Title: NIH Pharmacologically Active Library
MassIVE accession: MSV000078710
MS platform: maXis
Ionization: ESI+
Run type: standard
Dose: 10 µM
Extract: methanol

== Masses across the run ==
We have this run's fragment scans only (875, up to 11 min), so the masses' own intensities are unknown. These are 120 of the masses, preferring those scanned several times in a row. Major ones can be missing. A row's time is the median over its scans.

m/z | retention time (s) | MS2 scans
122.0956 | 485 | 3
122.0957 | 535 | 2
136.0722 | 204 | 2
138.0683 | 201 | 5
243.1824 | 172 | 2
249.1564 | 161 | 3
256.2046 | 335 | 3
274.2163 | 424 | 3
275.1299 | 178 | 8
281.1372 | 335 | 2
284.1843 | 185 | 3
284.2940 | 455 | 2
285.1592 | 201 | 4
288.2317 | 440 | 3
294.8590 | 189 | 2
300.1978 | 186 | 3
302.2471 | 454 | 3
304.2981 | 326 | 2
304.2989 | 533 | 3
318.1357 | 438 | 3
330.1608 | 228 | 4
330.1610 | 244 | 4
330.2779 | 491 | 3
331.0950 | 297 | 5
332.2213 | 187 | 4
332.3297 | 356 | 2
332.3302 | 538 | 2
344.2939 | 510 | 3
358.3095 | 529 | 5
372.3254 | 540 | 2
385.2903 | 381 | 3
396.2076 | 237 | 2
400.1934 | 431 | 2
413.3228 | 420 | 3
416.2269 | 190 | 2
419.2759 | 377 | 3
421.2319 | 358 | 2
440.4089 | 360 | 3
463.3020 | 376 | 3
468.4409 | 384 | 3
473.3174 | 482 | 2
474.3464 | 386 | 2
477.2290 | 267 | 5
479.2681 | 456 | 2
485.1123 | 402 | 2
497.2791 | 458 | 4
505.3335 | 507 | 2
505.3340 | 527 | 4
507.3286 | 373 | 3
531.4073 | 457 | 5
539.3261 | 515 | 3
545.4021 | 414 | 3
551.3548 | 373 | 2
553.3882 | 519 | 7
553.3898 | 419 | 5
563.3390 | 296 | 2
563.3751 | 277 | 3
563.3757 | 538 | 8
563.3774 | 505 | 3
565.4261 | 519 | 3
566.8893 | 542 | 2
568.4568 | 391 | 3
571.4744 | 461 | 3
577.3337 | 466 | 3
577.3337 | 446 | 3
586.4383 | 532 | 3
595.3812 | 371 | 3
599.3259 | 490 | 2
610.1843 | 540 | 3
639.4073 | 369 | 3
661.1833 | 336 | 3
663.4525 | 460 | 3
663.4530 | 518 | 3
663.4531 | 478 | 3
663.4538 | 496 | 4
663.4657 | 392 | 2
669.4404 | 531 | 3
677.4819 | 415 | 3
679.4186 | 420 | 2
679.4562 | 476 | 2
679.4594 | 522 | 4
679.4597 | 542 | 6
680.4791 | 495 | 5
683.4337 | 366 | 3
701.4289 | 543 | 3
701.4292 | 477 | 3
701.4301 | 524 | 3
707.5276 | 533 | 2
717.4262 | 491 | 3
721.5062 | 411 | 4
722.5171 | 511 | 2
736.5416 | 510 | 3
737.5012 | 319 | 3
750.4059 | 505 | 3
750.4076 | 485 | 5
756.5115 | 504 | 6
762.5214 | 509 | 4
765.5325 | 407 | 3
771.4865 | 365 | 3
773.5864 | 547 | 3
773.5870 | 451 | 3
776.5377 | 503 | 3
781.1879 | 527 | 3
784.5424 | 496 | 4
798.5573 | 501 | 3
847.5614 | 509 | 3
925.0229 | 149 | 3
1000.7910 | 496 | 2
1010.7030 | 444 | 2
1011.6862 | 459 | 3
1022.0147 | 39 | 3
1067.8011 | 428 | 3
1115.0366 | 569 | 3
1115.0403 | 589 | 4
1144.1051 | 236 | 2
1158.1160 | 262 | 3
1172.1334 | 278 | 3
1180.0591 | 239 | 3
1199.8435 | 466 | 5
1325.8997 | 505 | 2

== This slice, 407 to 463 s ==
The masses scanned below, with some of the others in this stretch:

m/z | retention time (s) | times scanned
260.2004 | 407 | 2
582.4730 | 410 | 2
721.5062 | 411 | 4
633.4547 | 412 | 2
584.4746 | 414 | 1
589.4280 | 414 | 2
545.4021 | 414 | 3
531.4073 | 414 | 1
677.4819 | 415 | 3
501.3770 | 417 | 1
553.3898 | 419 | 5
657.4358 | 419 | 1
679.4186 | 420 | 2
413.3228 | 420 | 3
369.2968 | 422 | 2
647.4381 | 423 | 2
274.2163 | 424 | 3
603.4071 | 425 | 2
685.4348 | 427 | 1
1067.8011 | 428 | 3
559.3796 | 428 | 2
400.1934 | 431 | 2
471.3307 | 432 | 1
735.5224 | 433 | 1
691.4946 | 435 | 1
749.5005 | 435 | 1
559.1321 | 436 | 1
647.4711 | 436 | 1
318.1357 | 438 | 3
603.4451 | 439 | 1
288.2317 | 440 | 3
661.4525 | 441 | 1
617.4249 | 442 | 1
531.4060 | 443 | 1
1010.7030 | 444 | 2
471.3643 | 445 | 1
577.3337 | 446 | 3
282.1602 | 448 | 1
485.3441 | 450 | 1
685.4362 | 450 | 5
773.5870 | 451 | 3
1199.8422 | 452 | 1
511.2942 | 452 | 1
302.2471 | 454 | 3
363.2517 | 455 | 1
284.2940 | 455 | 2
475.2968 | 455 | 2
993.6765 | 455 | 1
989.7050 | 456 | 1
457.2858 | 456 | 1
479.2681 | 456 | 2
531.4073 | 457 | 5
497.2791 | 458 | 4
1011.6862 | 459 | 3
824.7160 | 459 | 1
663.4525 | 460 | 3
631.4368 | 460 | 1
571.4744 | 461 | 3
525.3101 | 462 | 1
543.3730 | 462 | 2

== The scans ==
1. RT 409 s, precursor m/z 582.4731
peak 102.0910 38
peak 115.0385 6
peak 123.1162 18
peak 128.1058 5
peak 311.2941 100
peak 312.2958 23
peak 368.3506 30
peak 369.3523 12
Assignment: Best ion formula, uncertain: C34H64NO6+. A better scan would help confirm this. Estimated probability 0.86.
Annotated peaks:
- 102.0910: C5H12NO+
- 115.0385: C5H7O3+
- 123.1162: C9H15+
- 128.1058: C7H14NO+
- 311.2941: C20H39O2+
- 368.3506: C23H46NO2+

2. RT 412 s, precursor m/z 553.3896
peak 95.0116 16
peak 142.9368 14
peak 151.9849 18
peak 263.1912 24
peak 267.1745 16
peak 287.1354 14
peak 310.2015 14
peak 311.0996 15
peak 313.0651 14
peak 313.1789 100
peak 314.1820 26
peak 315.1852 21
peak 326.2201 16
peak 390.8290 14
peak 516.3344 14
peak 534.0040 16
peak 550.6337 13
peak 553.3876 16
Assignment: Best ion formula, uncertain: C30H58NaO5S+. This ion alone may not settle the call. Much of the strong signal is not assigned to this ion.

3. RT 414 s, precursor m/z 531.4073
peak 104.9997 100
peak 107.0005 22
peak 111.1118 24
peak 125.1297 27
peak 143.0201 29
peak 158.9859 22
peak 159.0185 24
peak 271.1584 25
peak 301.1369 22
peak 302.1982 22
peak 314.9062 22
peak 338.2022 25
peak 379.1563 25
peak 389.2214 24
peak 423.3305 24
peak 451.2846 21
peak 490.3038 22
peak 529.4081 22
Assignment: [M+H]+ of C30H58O5S; probably Didodecyl 3,3'-sulphinylbispropionate, CCCCCCCCCCCCOC(=O)CC[S+]([O-])CCC(=O)OCCCCCCCCCCCC or a near isomer. Much of the strong signal is not assigned to this ion.

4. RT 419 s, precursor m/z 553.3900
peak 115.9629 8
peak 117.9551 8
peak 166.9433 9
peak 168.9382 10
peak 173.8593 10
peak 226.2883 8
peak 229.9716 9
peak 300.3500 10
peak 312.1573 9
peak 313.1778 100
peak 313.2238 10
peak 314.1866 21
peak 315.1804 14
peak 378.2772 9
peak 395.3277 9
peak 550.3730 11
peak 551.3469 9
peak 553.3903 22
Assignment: Comes out with scan 3, and the two masses fit one molecule, C30H58O5S, as [M+H]+ there and [M+Na]+ here. Without that clue: Tentatively vitamin e succinate, Cc1c(C)c2c(c(C)c1OC(=O)CCC(=O)O)CCC(C)(CCCC(C)CCCC(C)CCCC(C)C)O2 or a related isomer (C33H54O5, [M+Na]+). A better scan would help confirm this. Estimated probability 0.54.

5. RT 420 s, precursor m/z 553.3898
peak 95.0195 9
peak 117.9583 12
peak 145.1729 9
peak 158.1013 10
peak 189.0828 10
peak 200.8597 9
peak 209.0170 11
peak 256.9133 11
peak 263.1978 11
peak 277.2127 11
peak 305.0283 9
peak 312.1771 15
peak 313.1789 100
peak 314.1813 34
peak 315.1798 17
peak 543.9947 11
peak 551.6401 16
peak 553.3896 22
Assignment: Comes out with scan 3, and the two masses fit one molecule, C30H58O5S, as [M+H]+ there and [M+Na]+ here. From this scan alone: Tentatively vitamin e succinate, Cc1c(C)c2c(c(C)c1OC(=O)CCC(=O)O)CCC(C)(CCCC(C)CCCC(C)CCCC(C)C)O2 or a related isomer (C33H54O5, [M+Na]+). A better scan would help confirm this. Estimated probability 0.55.

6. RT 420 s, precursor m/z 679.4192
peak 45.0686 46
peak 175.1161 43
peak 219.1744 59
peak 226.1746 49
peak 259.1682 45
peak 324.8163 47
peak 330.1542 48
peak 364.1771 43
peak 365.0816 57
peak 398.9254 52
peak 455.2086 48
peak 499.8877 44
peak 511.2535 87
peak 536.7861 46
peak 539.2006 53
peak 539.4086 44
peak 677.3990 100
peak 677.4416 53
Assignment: Best ion formula, uncertain: C39H60NaO8+. This ion alone may not settle the call.

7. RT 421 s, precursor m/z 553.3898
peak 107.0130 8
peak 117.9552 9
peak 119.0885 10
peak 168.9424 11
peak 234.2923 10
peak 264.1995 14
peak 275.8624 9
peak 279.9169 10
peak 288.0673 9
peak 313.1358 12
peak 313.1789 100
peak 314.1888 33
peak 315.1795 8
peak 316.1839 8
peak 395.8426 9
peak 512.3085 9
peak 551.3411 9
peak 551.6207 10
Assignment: Elutes with scan 3, and together they fit one molecule, C30H58O5S, as [M+H]+ there and [M+Na]+ here. From this scan alone: Tentatively vitamin e succinate, Cc1c(C)c2c(c(C)c1OC(=O)CCC(=O)O)CCC(C)(CCCC(C)CCCC(C)CCCC(C)C)O2 or a related isomer (C33H54O5, [M+Na]+). A better scan would help confirm this. Estimated probability 0.56.

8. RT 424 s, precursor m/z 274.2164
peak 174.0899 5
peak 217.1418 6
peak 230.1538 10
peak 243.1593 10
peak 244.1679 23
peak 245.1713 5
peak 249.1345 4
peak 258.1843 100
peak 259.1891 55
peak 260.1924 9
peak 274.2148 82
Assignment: Likely formula C18H27NO ([M+H]+, ion C18H28NO+). A better scan would help confirm this. Estimated probability 0.80.
Annotated peaks:
- 174.0899: C11H12NO+
- 230.1538: C15H20NO+ (loss of C3H8)
- 244.1679: C16H22NO+ (loss of C2H6)
- 258.1843: C17H24NO+ (loss of CH4)
- 274.2148: C18H28NO+ precursor
Structure candidates for C18H27NO [M+H]+, most likely first:
- 5,7-ditert-butyl-2-propan-2-yl-1,3-benzoxazole, CC(C)c1nc2cc(C(C)(C)C)cc(C(C)(C)C)c2o1, p=0.22
- CC(C)(C)c1cc(C2=NCCC2)cc(C(C)(C)C)c1O (in silico), p=0.10
- 4,7-ditert-butyl-5-propan-2-ylfuro[2,3-c]pyridine, CC(C)c1nc(C(C)(C)C)c2occc2c1C(C)(C)C, p=0.03
- other, p=0.65

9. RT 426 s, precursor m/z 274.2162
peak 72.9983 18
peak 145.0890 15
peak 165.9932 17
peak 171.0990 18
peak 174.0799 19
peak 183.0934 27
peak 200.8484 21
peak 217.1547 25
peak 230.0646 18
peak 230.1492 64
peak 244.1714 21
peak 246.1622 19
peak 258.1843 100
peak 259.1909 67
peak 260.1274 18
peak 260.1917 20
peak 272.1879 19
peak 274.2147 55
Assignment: Ion formula C18H28NO+; adduct and structure open. A better scan would help confirm this. Much of the strong signal is not assigned to this ion.

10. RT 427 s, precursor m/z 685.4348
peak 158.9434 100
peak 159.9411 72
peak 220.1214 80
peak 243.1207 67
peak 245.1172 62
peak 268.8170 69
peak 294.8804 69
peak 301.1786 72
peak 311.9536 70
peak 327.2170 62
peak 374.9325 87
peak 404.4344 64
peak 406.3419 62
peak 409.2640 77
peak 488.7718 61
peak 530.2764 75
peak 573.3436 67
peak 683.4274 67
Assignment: Best ion formula, uncertain: C42H63NaO4P+. This ion alone may not settle the call.

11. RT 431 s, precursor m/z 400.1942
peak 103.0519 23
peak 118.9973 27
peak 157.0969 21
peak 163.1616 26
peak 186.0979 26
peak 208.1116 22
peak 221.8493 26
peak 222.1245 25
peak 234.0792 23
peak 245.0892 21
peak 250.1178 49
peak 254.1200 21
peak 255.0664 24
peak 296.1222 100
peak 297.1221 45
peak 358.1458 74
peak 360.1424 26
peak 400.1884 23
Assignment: Likely CCCOC(=O)c1c(-c2ccccc2)nc(CC)c(C(=O)SCC)c1CCC (C23H29NO3S, [M+H]+). Estimated probability 0.82.
Annotated peaks:
- 208.1116: C15H14N+
- 254.1200: C13H20NO2S+
- 358.1458: C20H24NO3S+ (loss of C3H6)
- 400.1884: C23H30NO3S+ precursor
Structure candidates for C23H29NO3S [M+H]+, most likely first:
- CCCOC(=O)c1c(-c2ccccc2)nc(CC)c(C(=O)SCC)c1CCC, p=0.82
- other, p=0.18

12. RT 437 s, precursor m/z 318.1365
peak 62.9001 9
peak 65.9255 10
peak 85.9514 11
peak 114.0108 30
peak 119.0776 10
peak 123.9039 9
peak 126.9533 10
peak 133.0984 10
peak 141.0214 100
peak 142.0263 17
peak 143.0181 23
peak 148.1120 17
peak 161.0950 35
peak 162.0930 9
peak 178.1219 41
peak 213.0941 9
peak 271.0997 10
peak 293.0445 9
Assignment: Best ion formula, uncertain: C17H21ClN3O+. Estimated probability 0.58.
Annotated peaks:
- 114.0108: C5H5ClN+
- 141.0214: C6H6ClN2+
- 148.1120: C10H14N+
- 161.0950: C11H13O+
- 178.1219: C11H16NO+
- 271.0997: C16H16ClN2+ (loss of CH5NO)
Structure candidates for C17H20ClN3O [M+H]+, most likely first:
- Cc1cc(N2Nc3ccc(Cl)cc3N2)c(O)c(C(C)(C)C)c1, p=0.17
- Cc1cc(N=Nc2ccc(Cl)cc2N)c(O)c(C(C)(C)C)c1 (in silico), p=0.08
- Cc1cc(N=Nc2cc(Cl)ccc2N)c(O)c(C(C)(C)C)c1, p=0.06
- other, p=0.69

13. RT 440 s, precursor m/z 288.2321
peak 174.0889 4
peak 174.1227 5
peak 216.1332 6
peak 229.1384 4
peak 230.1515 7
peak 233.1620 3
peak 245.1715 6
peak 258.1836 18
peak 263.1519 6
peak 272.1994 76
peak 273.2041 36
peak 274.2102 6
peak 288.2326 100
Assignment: Best ion formula, uncertain: C19H30NO+. A better scan would help confirm this. Estimated probability 0.61.
Annotated peaks:
- 174.0889: C11H12NO+
- 230.1515: C15H20NO+ (loss of C4H10)
- 258.1836: C17H24NO+ (loss of C2H6)
- 272.1994: C18H26NO+ (loss of CH4)
- 288.2326: C19H30NO+ precursor

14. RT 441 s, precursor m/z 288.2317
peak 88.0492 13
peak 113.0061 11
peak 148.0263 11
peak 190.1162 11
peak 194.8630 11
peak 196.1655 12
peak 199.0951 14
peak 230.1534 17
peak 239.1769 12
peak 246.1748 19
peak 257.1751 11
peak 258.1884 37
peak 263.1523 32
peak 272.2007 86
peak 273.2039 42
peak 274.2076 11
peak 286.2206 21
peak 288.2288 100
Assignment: Best ion formula, uncertain: C19H30NO+. Much of the strong signal is not assigned to this ion.

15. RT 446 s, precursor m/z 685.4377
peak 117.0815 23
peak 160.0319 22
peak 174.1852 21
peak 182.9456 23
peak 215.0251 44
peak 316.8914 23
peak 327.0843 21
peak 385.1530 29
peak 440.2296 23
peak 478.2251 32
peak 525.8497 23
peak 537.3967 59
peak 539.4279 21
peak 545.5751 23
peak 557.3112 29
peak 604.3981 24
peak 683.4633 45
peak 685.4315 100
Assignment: Ion formula C42H63NaO4P+; adduct and structure open. This ion alone may not settle the call.

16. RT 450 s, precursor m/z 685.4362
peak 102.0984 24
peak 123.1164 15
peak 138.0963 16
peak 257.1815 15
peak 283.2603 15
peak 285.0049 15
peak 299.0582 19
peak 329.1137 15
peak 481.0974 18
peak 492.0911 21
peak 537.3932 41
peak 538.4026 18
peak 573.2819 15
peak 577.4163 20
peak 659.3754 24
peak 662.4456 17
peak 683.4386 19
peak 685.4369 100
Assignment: Ion formula C42H63NaO4P+; adduct and structure open. This ion alone may not settle the call.

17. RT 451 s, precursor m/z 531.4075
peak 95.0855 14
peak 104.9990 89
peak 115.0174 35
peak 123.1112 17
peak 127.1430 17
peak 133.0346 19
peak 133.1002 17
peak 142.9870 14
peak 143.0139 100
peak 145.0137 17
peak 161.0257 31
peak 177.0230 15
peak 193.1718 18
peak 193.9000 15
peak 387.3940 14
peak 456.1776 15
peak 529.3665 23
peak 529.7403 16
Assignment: Best ion formula, uncertain: C30H59O5S+.

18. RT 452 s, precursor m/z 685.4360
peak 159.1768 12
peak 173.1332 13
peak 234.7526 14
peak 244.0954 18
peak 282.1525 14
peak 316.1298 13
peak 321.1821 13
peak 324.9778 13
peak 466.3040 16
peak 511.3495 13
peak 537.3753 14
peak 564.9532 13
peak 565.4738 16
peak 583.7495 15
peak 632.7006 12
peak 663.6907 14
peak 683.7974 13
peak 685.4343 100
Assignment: Ion formula C42H63NaO4P+; adduct and structure open. This ion alone may not settle the call.

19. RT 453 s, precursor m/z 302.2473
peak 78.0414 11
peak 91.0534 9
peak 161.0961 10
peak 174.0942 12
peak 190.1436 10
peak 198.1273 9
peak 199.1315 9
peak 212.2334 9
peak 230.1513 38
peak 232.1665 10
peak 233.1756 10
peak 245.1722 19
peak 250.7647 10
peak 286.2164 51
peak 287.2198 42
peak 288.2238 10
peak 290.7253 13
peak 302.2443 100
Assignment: Best ion formula, uncertain: C20H32NO+. A better scan would help confirm this.

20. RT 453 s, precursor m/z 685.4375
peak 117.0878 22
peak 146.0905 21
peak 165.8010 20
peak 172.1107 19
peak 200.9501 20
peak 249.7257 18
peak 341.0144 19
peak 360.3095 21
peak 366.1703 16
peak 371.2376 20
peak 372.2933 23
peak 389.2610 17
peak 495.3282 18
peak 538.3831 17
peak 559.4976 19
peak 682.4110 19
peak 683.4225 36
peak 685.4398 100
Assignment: Ion formula C42H63NaO4P+; adduct and structure open. This ion alone may not settle the call.

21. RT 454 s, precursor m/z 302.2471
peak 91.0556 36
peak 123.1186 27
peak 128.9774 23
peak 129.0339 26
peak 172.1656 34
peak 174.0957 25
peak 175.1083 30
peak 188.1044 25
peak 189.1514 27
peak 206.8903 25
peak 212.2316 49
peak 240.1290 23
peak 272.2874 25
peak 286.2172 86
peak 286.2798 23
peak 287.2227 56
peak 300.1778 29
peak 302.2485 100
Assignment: Best ion formula, uncertain: C20H32NO+. A better scan would help confirm this. Much of the strong signal is not assigned to this ion.

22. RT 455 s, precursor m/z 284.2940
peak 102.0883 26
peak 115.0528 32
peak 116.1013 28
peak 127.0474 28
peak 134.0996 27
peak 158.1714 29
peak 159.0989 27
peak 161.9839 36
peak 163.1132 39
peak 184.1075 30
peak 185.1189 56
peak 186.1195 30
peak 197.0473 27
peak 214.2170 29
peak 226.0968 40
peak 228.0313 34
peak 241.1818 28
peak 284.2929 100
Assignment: Best ion formula, uncertain: C18H38NO+. A better scan would help confirm this. Much of the strong signal is not assigned to this ion.

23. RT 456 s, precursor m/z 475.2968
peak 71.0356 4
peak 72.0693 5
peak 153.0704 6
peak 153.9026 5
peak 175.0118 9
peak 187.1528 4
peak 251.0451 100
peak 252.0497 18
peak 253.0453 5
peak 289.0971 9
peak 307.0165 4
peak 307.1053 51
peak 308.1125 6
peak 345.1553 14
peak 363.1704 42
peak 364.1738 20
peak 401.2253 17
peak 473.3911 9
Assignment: Tentatively bis(2,4-ditert-butylphenyl) hydrogen phosphate, CC(C)(C)c1ccc(OP(=O)(O)Oc2ccc(C(C)(C)C)cc2C(C)(C)C)c(C(C)(C)C)c1 (C28H43O4P, [M+H]+). A better scan would help confirm this. Estimated probability 0.60.
Annotated peaks:
- 153.0704: C12H9+
- 251.0451: C12H12O4P+
- 289.0971: C16H18O3P+
- 307.1053: C16H20O4P+
- 363.1704: C20H28O4P+
- 401.2253: C24H34O3P+ (loss of C4H10O)
Structure candidates for C28H43O4P [M+H]+, most likely first:
- bis(2,4-ditert-butylphenyl) hydrogen phosphate, CC(C)(C)c1ccc(OP(=O)(O)Oc2ccc(C(C)(C)C)cc2C(C)(C)C)c(C(C)(C)C)c1, p=0.60
- other, p=0.40

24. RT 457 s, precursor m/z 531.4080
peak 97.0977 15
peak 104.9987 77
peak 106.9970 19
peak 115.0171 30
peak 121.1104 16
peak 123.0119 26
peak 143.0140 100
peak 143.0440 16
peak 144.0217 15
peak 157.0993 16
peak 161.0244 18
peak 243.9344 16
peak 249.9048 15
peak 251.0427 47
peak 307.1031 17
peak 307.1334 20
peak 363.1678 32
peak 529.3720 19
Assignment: Best ion formula, uncertain: C30H59O5S+.

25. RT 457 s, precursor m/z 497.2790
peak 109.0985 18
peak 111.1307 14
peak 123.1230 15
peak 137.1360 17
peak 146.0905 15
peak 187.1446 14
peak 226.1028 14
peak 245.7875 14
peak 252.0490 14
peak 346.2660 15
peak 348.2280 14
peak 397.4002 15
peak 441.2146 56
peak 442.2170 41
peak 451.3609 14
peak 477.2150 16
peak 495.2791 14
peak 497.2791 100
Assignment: Comes out with scan 23, and together they fit one molecule, C28H43O4P, as [M+H]+ there and [M+Na]+ here. The ion is then C28H43NaO4P+.

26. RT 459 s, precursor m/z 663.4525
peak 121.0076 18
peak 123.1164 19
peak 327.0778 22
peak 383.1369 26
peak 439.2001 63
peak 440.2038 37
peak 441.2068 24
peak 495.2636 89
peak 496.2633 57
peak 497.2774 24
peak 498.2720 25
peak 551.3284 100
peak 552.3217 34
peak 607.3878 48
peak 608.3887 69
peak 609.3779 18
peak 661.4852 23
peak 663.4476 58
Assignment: Tentatively Tris(2,4-di-tert-butylphenyl)phosphate, CC(C)(C)c1ccc(OP(=O)(Oc2ccc(C(C)(C)C)cc2C(C)(C)C)Oc2ccc(C(C)(C)C)cc2C(C)(C)C)c(C(C)(C)C)c1 or a related isomer (C42H63O4P, [M+H]+).

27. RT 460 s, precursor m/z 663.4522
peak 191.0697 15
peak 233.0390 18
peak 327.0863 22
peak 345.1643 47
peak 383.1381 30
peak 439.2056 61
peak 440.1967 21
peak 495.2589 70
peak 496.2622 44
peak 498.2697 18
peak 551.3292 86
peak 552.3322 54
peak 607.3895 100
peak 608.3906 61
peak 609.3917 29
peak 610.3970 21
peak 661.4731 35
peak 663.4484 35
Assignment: Tentatively Tris(2,4-di-tert-butylphenyl)phosphate, CC(C)(C)c1ccc(OP(=O)(Oc2ccc(C(C)(C)C)cc2C(C)(C)C)Oc2ccc(C(C)(C)C)cc2C(C)(C)C)c(C(C)(C)C)c1 or a related isomer (C42H63O4P, [M+H]+). Estimated probability 0.58. Class: Organic phosphoric acids and derivatives.
Annotated peaks:
- 383.1381: C22H24O4P+
- 439.2056: C26H32O4P+
- 495.2589: C30H40O4P+
- 551.3292: C34H48O4P+
- 607.3895: C38H56O4P+ (loss of C4H8)
- 663.4484: C42H64O4P+ precursor
Structure candidates for C42H63O4P [M+H]+, most likely first:
- Tris(2,4-di-tert-butylphenyl)phosphate, CC(C)(C)c1ccc(OP(=O)(Oc2ccc(C(C)(C)C)cc2C(C)(C)C)Oc2ccc(C(C)(C)C)cc2C(C)(C)C)c(C(C)(C)C)c1, p=0.43
- tris(2,6-ditert-butylphenyl) phosphate, CC(C)(C)c1cccc(C(C)(C)C)c1OP(=O)(Oc1c(C(C)(C)C)cccc1C(C)(C)C)Oc1c(C(C)(C)C)cccc1C(C)(C)C, p=0.07
- other, p=0.50

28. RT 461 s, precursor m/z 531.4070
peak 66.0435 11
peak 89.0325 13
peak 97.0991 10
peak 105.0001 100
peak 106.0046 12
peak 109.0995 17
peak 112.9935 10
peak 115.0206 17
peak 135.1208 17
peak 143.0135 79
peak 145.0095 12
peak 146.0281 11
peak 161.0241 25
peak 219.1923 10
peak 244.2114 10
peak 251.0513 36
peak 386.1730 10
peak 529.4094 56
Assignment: Best ion formula, uncertain: C30H59O5S+.

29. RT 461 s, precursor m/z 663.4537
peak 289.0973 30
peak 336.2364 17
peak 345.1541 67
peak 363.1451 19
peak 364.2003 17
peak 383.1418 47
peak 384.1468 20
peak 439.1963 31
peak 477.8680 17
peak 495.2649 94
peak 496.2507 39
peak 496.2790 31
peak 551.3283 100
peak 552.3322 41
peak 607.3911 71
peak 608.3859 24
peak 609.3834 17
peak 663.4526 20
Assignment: Ion formula C42H64O4P+; adduct and structure open.

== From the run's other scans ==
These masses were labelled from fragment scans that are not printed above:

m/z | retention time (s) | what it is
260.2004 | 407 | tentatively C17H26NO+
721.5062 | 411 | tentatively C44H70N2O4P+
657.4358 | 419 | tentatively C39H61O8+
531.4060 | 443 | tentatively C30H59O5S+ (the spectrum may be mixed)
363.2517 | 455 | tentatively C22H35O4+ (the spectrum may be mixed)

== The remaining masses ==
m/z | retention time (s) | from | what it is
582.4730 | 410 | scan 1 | tentatively C34H64NO6+
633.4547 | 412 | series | probably an ethoxylated polymer, in a series with steps of C2H4O
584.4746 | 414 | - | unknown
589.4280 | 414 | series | probably an ethoxylated polymer, in a series with steps of C2H4O
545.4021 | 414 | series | probably an ethoxylated polymer, in a series with steps of C2H4O
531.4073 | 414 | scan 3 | likely Didodecyl 3,3'-sulphinylbispropionate or an isomer, C30H58O5S [M+H]+ (the spectrum may be mixed), usually a lab contaminant
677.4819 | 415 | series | probably an ethoxylated polymer, in a series with steps of C2H4O
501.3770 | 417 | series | probably an ethoxylated polymer, in a series with steps of C2H4O
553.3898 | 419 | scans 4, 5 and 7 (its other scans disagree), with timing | tentatively vitamin e succinate or an isomer, C33H54O5 [M+Na]+, though it may just be [M+Na]+ of the molecule that gives 531.4073 (likely Didodecyl 3,3'-sulphinylbispropionate or an isomer), usually a lab contaminant
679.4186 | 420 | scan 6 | tentatively C39H60NaO8+
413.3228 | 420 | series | probably an ethoxylated polymer, in a series with steps of C2H4O
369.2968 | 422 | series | probably an ethoxylated polymer, in a series with steps of C2H4O
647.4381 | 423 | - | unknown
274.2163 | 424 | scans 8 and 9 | probably C18H27NO [M+H]+
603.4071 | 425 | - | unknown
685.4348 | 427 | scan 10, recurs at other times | tentatively C42H63NaO4P+ (perhaps background, or a peak's tail)
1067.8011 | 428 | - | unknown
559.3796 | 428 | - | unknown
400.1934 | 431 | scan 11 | likely CCCOC(=O)c1c(-c2ccccc2)nc(CC)c(C(=O)SCC)c1CCC, C23H29NO3S [M+H]+
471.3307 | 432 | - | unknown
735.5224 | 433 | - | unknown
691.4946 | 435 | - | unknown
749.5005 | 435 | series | probably an ethoxylated polymer, in a series with steps of C2H4O
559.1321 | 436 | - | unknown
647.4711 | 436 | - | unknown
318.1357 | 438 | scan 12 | tentatively C17H21ClN3O+
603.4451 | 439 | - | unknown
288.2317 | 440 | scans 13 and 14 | tentatively C19H30NO+
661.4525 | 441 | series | probably an ethoxylated polymer, in a series with steps of C2H4O
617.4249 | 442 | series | probably an ethoxylated polymer, in a series with steps of C2H4O
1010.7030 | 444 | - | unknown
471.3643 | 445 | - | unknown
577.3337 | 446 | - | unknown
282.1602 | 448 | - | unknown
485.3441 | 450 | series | probably an ethoxylated polymer, in a series with steps of C2H4O
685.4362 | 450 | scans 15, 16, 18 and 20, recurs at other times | probably C42H63NaO4P+ (perhaps background, or a peak's tail)
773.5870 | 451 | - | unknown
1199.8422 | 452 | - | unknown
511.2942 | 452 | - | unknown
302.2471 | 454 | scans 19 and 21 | tentatively C20H32NO+
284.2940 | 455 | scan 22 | tentatively C18H38NO+ (the spectrum may be mixed)
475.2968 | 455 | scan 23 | tentatively bis(2,4-ditert-butylphenyl) hydrogen phosphate, C28H43O4P [M+H]+, usually a lab contaminant
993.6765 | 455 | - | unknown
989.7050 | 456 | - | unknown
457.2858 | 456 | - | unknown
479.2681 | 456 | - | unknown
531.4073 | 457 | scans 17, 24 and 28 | tentatively C30H59O5S+
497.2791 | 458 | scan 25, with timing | probably [M+Na]+ of the molecule that gives 475.2968 (C28H43O4P), usually a lab contaminant
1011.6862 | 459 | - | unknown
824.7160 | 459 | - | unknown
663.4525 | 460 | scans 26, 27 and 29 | tentatively Tris(2,4-di-tert-butylphenyl)phosphate or an isomer, C42H63O4P [M+H]+, usually a lab contaminant
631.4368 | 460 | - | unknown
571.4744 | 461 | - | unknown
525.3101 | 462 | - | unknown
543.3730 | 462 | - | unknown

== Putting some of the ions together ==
- At 455 s, 2 masses probably come from one molecule, tentatively bis(2,4-ditert-butylphenyl) hydrogen phosphate (C28H43O4P), usually a lab contaminant: 475.2968 [M+H]+ and 497.2791 [M+Na]+.